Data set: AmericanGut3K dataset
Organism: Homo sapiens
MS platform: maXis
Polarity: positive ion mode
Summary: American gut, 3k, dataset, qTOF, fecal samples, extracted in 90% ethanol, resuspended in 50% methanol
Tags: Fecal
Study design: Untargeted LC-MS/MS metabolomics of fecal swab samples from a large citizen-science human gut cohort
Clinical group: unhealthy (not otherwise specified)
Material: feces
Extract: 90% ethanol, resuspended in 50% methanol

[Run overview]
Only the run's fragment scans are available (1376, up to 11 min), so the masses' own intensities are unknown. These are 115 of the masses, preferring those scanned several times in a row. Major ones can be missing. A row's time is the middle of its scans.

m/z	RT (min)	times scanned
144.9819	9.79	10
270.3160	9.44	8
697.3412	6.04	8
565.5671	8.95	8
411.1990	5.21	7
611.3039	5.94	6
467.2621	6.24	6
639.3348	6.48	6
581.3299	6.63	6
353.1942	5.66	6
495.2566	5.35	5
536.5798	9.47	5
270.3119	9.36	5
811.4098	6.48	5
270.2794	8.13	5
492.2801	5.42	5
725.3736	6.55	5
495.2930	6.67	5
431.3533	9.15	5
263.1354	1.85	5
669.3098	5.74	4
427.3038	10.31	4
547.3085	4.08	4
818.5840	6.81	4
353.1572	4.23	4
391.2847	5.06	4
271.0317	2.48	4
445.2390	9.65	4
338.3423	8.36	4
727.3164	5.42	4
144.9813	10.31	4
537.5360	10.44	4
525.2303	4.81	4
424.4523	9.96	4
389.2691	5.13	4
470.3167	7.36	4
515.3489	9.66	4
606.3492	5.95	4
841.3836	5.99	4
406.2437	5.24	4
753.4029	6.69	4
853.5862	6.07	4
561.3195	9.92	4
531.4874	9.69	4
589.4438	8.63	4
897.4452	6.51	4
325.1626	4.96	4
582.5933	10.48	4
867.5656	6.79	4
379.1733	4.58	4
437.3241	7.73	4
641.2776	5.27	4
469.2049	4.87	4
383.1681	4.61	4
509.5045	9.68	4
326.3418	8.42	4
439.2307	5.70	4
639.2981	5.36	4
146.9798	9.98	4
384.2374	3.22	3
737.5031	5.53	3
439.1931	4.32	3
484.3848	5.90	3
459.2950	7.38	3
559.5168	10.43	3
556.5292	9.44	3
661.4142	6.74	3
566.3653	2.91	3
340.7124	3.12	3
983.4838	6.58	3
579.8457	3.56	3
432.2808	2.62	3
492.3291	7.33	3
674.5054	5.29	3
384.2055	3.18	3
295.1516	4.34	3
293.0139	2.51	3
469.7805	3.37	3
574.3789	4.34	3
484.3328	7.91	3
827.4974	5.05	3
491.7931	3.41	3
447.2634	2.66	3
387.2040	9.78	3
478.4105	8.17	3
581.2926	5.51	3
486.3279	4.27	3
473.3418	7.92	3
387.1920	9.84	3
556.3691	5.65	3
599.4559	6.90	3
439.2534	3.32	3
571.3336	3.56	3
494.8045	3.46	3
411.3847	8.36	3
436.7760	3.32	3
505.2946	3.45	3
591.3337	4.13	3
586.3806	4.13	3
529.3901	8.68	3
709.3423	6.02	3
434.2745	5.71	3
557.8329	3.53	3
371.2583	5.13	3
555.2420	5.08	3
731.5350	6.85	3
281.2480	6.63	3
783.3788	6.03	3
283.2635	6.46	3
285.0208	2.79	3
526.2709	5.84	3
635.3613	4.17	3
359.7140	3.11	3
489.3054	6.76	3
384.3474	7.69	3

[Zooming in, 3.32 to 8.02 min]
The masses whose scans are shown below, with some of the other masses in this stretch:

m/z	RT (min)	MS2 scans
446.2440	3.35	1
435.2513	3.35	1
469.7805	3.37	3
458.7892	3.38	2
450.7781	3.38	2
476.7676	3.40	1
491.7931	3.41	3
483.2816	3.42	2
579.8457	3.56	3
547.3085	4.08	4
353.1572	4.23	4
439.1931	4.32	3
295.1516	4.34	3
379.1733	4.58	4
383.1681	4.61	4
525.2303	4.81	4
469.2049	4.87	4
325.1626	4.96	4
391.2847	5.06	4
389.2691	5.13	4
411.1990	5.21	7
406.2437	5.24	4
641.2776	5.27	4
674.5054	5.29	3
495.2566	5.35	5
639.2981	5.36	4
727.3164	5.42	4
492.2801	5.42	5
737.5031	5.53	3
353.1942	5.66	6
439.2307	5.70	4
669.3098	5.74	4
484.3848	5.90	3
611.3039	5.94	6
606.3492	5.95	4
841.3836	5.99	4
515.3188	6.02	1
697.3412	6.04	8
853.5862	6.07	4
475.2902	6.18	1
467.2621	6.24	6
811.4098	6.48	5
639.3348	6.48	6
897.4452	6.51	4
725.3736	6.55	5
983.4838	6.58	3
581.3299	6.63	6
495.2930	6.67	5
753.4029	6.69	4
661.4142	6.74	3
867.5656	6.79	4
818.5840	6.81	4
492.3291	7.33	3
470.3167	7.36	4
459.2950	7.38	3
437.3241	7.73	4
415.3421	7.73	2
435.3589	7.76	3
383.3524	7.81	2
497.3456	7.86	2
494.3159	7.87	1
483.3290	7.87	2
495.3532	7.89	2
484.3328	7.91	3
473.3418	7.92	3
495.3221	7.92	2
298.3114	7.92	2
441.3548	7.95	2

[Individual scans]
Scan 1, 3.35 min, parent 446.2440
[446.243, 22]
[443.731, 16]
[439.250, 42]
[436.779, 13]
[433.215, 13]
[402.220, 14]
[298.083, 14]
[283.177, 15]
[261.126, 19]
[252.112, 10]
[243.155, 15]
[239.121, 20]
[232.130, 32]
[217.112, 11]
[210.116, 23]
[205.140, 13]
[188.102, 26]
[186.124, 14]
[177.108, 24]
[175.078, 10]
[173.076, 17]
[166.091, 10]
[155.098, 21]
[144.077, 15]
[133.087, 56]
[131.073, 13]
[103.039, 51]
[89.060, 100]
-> Fragments with one fitting formula: 103.039 C4H7O3+, 89.060 C4H9O2+.

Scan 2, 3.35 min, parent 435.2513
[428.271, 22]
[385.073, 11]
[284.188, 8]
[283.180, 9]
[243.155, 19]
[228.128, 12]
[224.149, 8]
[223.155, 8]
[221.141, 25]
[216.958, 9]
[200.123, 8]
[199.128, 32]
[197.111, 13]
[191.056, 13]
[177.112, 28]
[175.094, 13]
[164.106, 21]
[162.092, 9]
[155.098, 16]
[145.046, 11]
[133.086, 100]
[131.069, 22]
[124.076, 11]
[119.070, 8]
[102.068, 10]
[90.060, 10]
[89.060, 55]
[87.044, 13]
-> Fragments with one fitting formula: 124.076 C7H10NO+, 119.070 C5H11O3+, 89.060 C4H9O2+, 87.044 C4H7O2+.

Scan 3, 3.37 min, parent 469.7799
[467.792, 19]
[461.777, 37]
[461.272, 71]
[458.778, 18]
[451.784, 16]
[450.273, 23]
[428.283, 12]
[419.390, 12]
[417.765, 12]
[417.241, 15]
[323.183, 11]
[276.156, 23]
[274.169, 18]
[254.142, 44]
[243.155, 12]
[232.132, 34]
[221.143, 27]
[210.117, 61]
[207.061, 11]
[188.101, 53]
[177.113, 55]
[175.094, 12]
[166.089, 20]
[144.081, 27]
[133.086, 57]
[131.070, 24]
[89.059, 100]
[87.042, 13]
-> Fragments with one fitting formula: 144.081 C10H10N+, 133.086 C6H13O3+, 131.070 C6H11O3+, 89.059 C4H9O2+.

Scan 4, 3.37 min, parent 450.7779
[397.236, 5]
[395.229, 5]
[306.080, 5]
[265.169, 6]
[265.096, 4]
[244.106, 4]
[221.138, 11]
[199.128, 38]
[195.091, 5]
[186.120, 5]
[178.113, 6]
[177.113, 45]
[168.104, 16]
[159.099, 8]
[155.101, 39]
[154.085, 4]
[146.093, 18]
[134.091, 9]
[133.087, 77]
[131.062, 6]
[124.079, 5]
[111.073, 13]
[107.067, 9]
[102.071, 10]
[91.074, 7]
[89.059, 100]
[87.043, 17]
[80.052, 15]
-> Fragments with one fitting formula: 91.074 C4H11O2+, 89.059 C4H9O2+, 87.043 C4H7O2+.

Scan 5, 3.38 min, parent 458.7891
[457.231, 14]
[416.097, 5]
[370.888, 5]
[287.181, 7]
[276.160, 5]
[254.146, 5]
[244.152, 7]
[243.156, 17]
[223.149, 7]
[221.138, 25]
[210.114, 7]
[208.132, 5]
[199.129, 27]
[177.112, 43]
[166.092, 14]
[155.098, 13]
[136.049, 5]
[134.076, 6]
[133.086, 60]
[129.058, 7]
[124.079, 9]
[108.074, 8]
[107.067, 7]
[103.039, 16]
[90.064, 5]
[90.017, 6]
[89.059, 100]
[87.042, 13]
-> Fragments with one fitting formula: 103.039 C4H7O3+, 89.059 C4H9O2+.

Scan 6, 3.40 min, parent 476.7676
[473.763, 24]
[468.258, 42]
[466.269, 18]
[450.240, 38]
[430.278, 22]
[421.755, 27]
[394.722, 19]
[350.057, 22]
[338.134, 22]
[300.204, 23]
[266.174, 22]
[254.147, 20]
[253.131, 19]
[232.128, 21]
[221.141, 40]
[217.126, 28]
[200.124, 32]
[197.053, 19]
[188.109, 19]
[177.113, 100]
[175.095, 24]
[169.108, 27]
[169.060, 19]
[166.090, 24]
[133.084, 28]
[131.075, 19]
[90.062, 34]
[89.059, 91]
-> Fragments with one fitting formula: 169.060 C7H9N2O3+, 89.059 C4H9O2+.

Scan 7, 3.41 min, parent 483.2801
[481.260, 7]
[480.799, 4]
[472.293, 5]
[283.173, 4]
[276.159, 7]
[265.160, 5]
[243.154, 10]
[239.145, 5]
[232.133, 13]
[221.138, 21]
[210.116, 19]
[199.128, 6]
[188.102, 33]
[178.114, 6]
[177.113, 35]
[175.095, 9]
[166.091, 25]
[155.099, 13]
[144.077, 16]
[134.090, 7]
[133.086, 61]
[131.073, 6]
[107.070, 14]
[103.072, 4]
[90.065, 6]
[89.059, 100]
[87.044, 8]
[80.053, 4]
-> Fragments with one fitting formula: 133.086 C6H13O3+, 107.070 C4H11O3+, 89.059 C4H9O2+, 87.044 C4H7O2+.

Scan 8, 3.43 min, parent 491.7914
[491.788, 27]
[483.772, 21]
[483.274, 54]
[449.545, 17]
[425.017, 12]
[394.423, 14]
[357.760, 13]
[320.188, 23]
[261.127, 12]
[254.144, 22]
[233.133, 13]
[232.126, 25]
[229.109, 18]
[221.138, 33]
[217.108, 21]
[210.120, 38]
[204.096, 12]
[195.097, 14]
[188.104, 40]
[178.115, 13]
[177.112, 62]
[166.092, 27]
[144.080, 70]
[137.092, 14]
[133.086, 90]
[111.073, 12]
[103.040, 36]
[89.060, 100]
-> Fragments with one fitting formula: 144.080 C10H10N+, 133.086 C6H13O3+, 89.060 C4H9O2+.

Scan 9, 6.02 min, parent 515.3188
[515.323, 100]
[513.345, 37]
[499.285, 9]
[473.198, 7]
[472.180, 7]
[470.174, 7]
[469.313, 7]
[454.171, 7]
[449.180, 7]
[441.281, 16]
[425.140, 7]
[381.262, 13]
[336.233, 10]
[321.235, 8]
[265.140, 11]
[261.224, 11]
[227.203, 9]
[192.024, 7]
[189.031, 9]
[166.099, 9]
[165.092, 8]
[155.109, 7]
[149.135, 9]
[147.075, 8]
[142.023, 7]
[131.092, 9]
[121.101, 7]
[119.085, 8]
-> Neutral losses: CH2O2 to 469.313. Fragments with one fitting formula: 165.092 C10H13O2+, 147.075 C5H11N2O3+, 121.101 C9H13+, 119.085 C9H11+.

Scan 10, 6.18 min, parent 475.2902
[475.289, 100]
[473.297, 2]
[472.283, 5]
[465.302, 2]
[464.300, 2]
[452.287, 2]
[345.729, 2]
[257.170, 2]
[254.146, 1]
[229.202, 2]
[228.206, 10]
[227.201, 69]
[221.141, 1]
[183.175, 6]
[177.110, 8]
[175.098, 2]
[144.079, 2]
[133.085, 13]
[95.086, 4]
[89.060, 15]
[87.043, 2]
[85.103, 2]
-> Fragments with one fitting formula: 95.086 C7H11+, 89.060 C4H9O2+.

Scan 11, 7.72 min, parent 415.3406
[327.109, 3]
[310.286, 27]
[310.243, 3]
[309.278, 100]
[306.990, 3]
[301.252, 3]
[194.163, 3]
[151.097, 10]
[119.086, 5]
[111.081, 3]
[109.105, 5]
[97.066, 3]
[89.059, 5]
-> [M+H]+ of C24H46O5; a weak lead is 2-[2-(2-hydroxyethoxy)ethoxy]ethyl (Z)-octadec-9-enoate, CCCCCCCCC=CCCCCCCCC(=O)OCCOCCOCCO or something close to it. Likely class: Fatty Acyls.
Peak assignments:
  119.086: C9H11+
  151.097: C6H15O4+
  309.278: C20H37O2+

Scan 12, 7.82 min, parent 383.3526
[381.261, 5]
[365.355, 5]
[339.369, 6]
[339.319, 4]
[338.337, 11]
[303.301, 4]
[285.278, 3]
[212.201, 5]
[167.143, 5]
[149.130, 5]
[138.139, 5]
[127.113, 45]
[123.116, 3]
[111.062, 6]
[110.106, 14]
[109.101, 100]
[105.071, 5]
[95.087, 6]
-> Likely formula C24H46O3 ([M+H]+, ion C24H47O3+). This scan alone may not settle the call.
Peak assignments:
  109.101: C8H13+
  167.143: C11H19O+

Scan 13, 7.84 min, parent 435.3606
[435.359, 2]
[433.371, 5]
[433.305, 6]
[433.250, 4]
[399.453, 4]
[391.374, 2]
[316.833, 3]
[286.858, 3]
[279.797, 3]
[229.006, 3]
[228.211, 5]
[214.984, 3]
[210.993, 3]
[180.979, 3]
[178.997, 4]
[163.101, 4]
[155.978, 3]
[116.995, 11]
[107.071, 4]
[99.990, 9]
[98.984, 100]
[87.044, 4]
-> [M+H]+ of C24H51O4P; best candidate, uncertain: Tris(2-ethylhexyl)phosphate, CCCCC(CC)COP(=O)(OCC(CC)CCCC)OCC(CC)CCCC. Likely class: Organic phosphoric acids and derivatives.
Chance of each structure for C24H51O4P [M+H]+:
  Tris(2-ethylhexyl)phosphate, CCCCC(CC)COP(=O)(OCC(CC)CCCC)OCC(CC)CCCC: 0.64
  dodecyl dihexyl phosphate, CCCCCCCCCCCCOP(=O)(OCCCCCC)OCCCCCC: 0.05
  none of these: 0.31
Peak assignments:
  98.984: H4O4P+
  435.359: precursor

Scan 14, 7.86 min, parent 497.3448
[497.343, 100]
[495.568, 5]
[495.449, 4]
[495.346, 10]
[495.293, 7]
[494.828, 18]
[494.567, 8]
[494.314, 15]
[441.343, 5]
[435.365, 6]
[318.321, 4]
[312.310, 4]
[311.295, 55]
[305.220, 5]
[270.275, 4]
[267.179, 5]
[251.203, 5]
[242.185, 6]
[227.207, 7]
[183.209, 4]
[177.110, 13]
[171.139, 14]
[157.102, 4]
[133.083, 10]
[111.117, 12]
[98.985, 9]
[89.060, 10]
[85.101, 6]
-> Tentative composition C28H49O7+. This scan alone may not settle the call.

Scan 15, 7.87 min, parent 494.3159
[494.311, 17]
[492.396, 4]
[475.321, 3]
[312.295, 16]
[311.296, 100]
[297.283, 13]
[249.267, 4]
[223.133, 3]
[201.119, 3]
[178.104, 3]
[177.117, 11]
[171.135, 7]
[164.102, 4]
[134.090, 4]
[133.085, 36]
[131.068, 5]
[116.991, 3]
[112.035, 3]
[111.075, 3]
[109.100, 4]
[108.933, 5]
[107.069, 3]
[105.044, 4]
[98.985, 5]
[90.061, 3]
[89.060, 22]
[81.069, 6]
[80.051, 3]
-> Fragments with one fitting formula: 89.060 C4H9O2+, 81.069 C6H9+.

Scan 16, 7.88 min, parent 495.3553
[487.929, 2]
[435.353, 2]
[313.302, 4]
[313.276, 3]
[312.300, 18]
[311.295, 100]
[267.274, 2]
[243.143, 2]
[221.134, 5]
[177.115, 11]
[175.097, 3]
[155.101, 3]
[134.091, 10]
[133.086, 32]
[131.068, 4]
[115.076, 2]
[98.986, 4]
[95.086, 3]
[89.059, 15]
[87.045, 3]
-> Tentative composition C24H52N2O6P+. This scan alone may not settle the call.
Peak assignments:
  311.295: C20H39O2+

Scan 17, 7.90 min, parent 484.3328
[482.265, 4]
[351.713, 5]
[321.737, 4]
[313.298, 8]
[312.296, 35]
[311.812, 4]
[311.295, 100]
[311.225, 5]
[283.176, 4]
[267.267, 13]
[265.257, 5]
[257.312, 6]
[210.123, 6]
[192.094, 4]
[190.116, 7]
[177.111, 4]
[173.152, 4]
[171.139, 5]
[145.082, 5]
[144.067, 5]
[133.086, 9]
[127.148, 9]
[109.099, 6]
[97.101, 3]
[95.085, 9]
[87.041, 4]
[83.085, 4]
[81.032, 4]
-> Fragments with one fitting formula: 133.086 C6H13O3+, 127.148 C9H19+, 95.085 C7H11+.

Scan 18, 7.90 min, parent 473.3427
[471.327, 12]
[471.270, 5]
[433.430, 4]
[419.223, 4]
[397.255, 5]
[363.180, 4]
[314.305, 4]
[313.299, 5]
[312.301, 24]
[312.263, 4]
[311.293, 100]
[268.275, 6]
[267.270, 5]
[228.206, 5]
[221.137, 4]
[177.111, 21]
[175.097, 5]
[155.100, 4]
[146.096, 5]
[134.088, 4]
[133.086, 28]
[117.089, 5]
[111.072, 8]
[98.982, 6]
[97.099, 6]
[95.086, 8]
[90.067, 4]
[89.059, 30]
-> Fragments with one fitting formula: 95.086 C7H11+, 89.059 C4H9O2+.

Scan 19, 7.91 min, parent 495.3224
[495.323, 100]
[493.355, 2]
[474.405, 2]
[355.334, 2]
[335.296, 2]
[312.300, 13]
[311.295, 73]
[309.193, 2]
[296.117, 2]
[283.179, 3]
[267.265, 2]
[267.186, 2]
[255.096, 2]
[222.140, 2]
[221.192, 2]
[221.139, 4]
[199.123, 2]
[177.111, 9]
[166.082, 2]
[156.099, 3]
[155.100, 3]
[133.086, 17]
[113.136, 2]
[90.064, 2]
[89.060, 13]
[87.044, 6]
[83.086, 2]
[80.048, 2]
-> Fragments with one fitting formula: 133.086 C6H13O3+, 89.060 C4H9O2+, 87.044 C4H7O2+.

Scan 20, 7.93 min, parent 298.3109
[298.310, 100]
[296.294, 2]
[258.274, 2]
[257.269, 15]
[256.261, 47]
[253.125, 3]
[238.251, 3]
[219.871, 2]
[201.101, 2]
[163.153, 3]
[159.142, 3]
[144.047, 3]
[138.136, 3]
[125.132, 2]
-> Composition C19H40NO+; not identified further. This scan alone may not settle the call.

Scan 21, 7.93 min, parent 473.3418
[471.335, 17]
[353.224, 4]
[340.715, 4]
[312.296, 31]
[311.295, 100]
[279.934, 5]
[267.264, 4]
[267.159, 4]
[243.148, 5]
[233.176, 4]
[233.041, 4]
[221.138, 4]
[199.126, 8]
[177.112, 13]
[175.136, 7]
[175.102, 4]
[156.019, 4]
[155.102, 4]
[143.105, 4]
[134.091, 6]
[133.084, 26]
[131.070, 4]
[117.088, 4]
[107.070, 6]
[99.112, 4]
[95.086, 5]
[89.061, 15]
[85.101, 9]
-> Fragments with one fitting formula: 107.070 C4H11O3+, 95.086 C7H11+, 85.101 C6H13+.

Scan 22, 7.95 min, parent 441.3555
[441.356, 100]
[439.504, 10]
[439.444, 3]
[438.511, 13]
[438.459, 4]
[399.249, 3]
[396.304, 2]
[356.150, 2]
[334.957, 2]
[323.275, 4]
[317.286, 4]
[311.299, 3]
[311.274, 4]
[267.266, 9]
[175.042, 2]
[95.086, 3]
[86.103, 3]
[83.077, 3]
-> Tentative composition C26H49O5+. This scan alone may not settle the call.

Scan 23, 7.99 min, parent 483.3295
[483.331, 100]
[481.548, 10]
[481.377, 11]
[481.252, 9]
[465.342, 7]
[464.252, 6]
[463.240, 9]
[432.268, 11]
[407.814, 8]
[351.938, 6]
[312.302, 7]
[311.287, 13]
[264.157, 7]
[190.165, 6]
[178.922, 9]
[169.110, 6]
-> Tentative composition C25H48NaO7+. This ion alone may not settle the call.

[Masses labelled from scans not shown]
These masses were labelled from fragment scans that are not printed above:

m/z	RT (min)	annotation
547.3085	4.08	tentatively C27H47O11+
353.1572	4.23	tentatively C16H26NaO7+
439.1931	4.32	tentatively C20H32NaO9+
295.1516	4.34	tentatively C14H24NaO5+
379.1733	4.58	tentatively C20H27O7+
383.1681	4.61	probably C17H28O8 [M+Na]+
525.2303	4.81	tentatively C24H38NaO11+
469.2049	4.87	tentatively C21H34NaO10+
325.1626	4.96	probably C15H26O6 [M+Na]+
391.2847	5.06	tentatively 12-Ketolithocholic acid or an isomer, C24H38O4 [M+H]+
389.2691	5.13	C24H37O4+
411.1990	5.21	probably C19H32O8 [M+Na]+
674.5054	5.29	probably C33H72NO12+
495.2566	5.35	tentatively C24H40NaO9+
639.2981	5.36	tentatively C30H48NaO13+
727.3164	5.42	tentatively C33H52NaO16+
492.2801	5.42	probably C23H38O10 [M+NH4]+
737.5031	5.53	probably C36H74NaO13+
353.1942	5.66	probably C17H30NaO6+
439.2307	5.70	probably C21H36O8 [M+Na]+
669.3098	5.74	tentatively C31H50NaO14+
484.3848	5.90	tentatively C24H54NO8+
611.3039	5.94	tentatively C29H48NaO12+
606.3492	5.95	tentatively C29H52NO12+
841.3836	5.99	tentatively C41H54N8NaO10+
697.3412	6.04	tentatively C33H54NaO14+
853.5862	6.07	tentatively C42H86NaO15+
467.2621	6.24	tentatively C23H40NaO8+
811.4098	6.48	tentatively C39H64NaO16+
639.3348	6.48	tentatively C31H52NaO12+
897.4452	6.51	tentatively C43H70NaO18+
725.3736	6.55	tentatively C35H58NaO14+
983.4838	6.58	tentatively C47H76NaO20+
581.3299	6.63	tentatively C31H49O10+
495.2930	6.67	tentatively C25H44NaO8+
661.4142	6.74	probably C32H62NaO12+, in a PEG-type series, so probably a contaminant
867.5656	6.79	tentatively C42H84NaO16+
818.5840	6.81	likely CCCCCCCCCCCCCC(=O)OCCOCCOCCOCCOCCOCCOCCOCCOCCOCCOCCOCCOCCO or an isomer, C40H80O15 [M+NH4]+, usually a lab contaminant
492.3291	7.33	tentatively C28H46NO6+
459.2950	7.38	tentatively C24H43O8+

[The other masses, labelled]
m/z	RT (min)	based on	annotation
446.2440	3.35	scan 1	no label
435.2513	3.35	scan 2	no label
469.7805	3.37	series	likely a PEG-type polymer or detergent, one of a series with steps of C2H4O
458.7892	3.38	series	likely a PEG-type polymer or detergent, one of a series with steps of C2H4O
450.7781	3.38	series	likely a PEG-type polymer or detergent, one of a series with steps of C2H4O
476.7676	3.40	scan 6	no label
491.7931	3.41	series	likely a PEG-type polymer or detergent, one of a series with steps of C2H4O
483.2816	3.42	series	likely a PEG-type polymer or detergent, one of a series with steps of C2H4O
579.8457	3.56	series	likely a PEG-type polymer or detergent, one of a series with steps of C2H4O
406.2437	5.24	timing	probably [M+NH4]+ of the molecule that gives 411.1990 (C19H32O8)
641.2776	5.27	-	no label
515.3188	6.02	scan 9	no label
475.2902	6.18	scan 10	no label
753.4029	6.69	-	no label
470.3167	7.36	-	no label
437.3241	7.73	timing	probably [M+Na]+ of the molecule that gives 415.3421 (C24H46O5), usually a lab contaminant
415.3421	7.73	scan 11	tentatively 2-[2-(2-hydroxyethoxy)ethoxy]ethyl (Z)-octadec-9-enoate or an isomer, C24H46O5 [M+H]+, usually a lab contaminant
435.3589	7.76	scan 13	tentatively Tris(2-ethylhexyl)phosphate, C24H51O4P [M+H]+, usually a lab contaminant
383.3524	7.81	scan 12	probably C24H46O3 [M+H]+
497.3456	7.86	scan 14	tentatively C28H49O7+
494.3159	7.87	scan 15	no label
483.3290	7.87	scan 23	tentatively C25H48NaO7+
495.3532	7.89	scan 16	tentatively C24H52N2O6P+
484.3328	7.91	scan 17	no label
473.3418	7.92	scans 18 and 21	no label
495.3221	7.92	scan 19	no label
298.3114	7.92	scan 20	probably C19H40NO+
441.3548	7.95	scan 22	tentatively C26H49O5+

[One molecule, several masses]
- At 5.21 min, 2 masses probably come from one molecule, C19H32O8: 411.1990 [M+Na]+ and 406.2437 [M+NH4]+.
- At 7.73 min, 2 masses probably come from one molecule, tentatively 2-[2-(2-hydroxyethoxy)ethoxy]ethyl (Z)-octadec-9-enoate or an isomer (C24H46O5), usually a lab contaminant: 415.3421 [M+H]+ and 437.3241 [M+Na]+.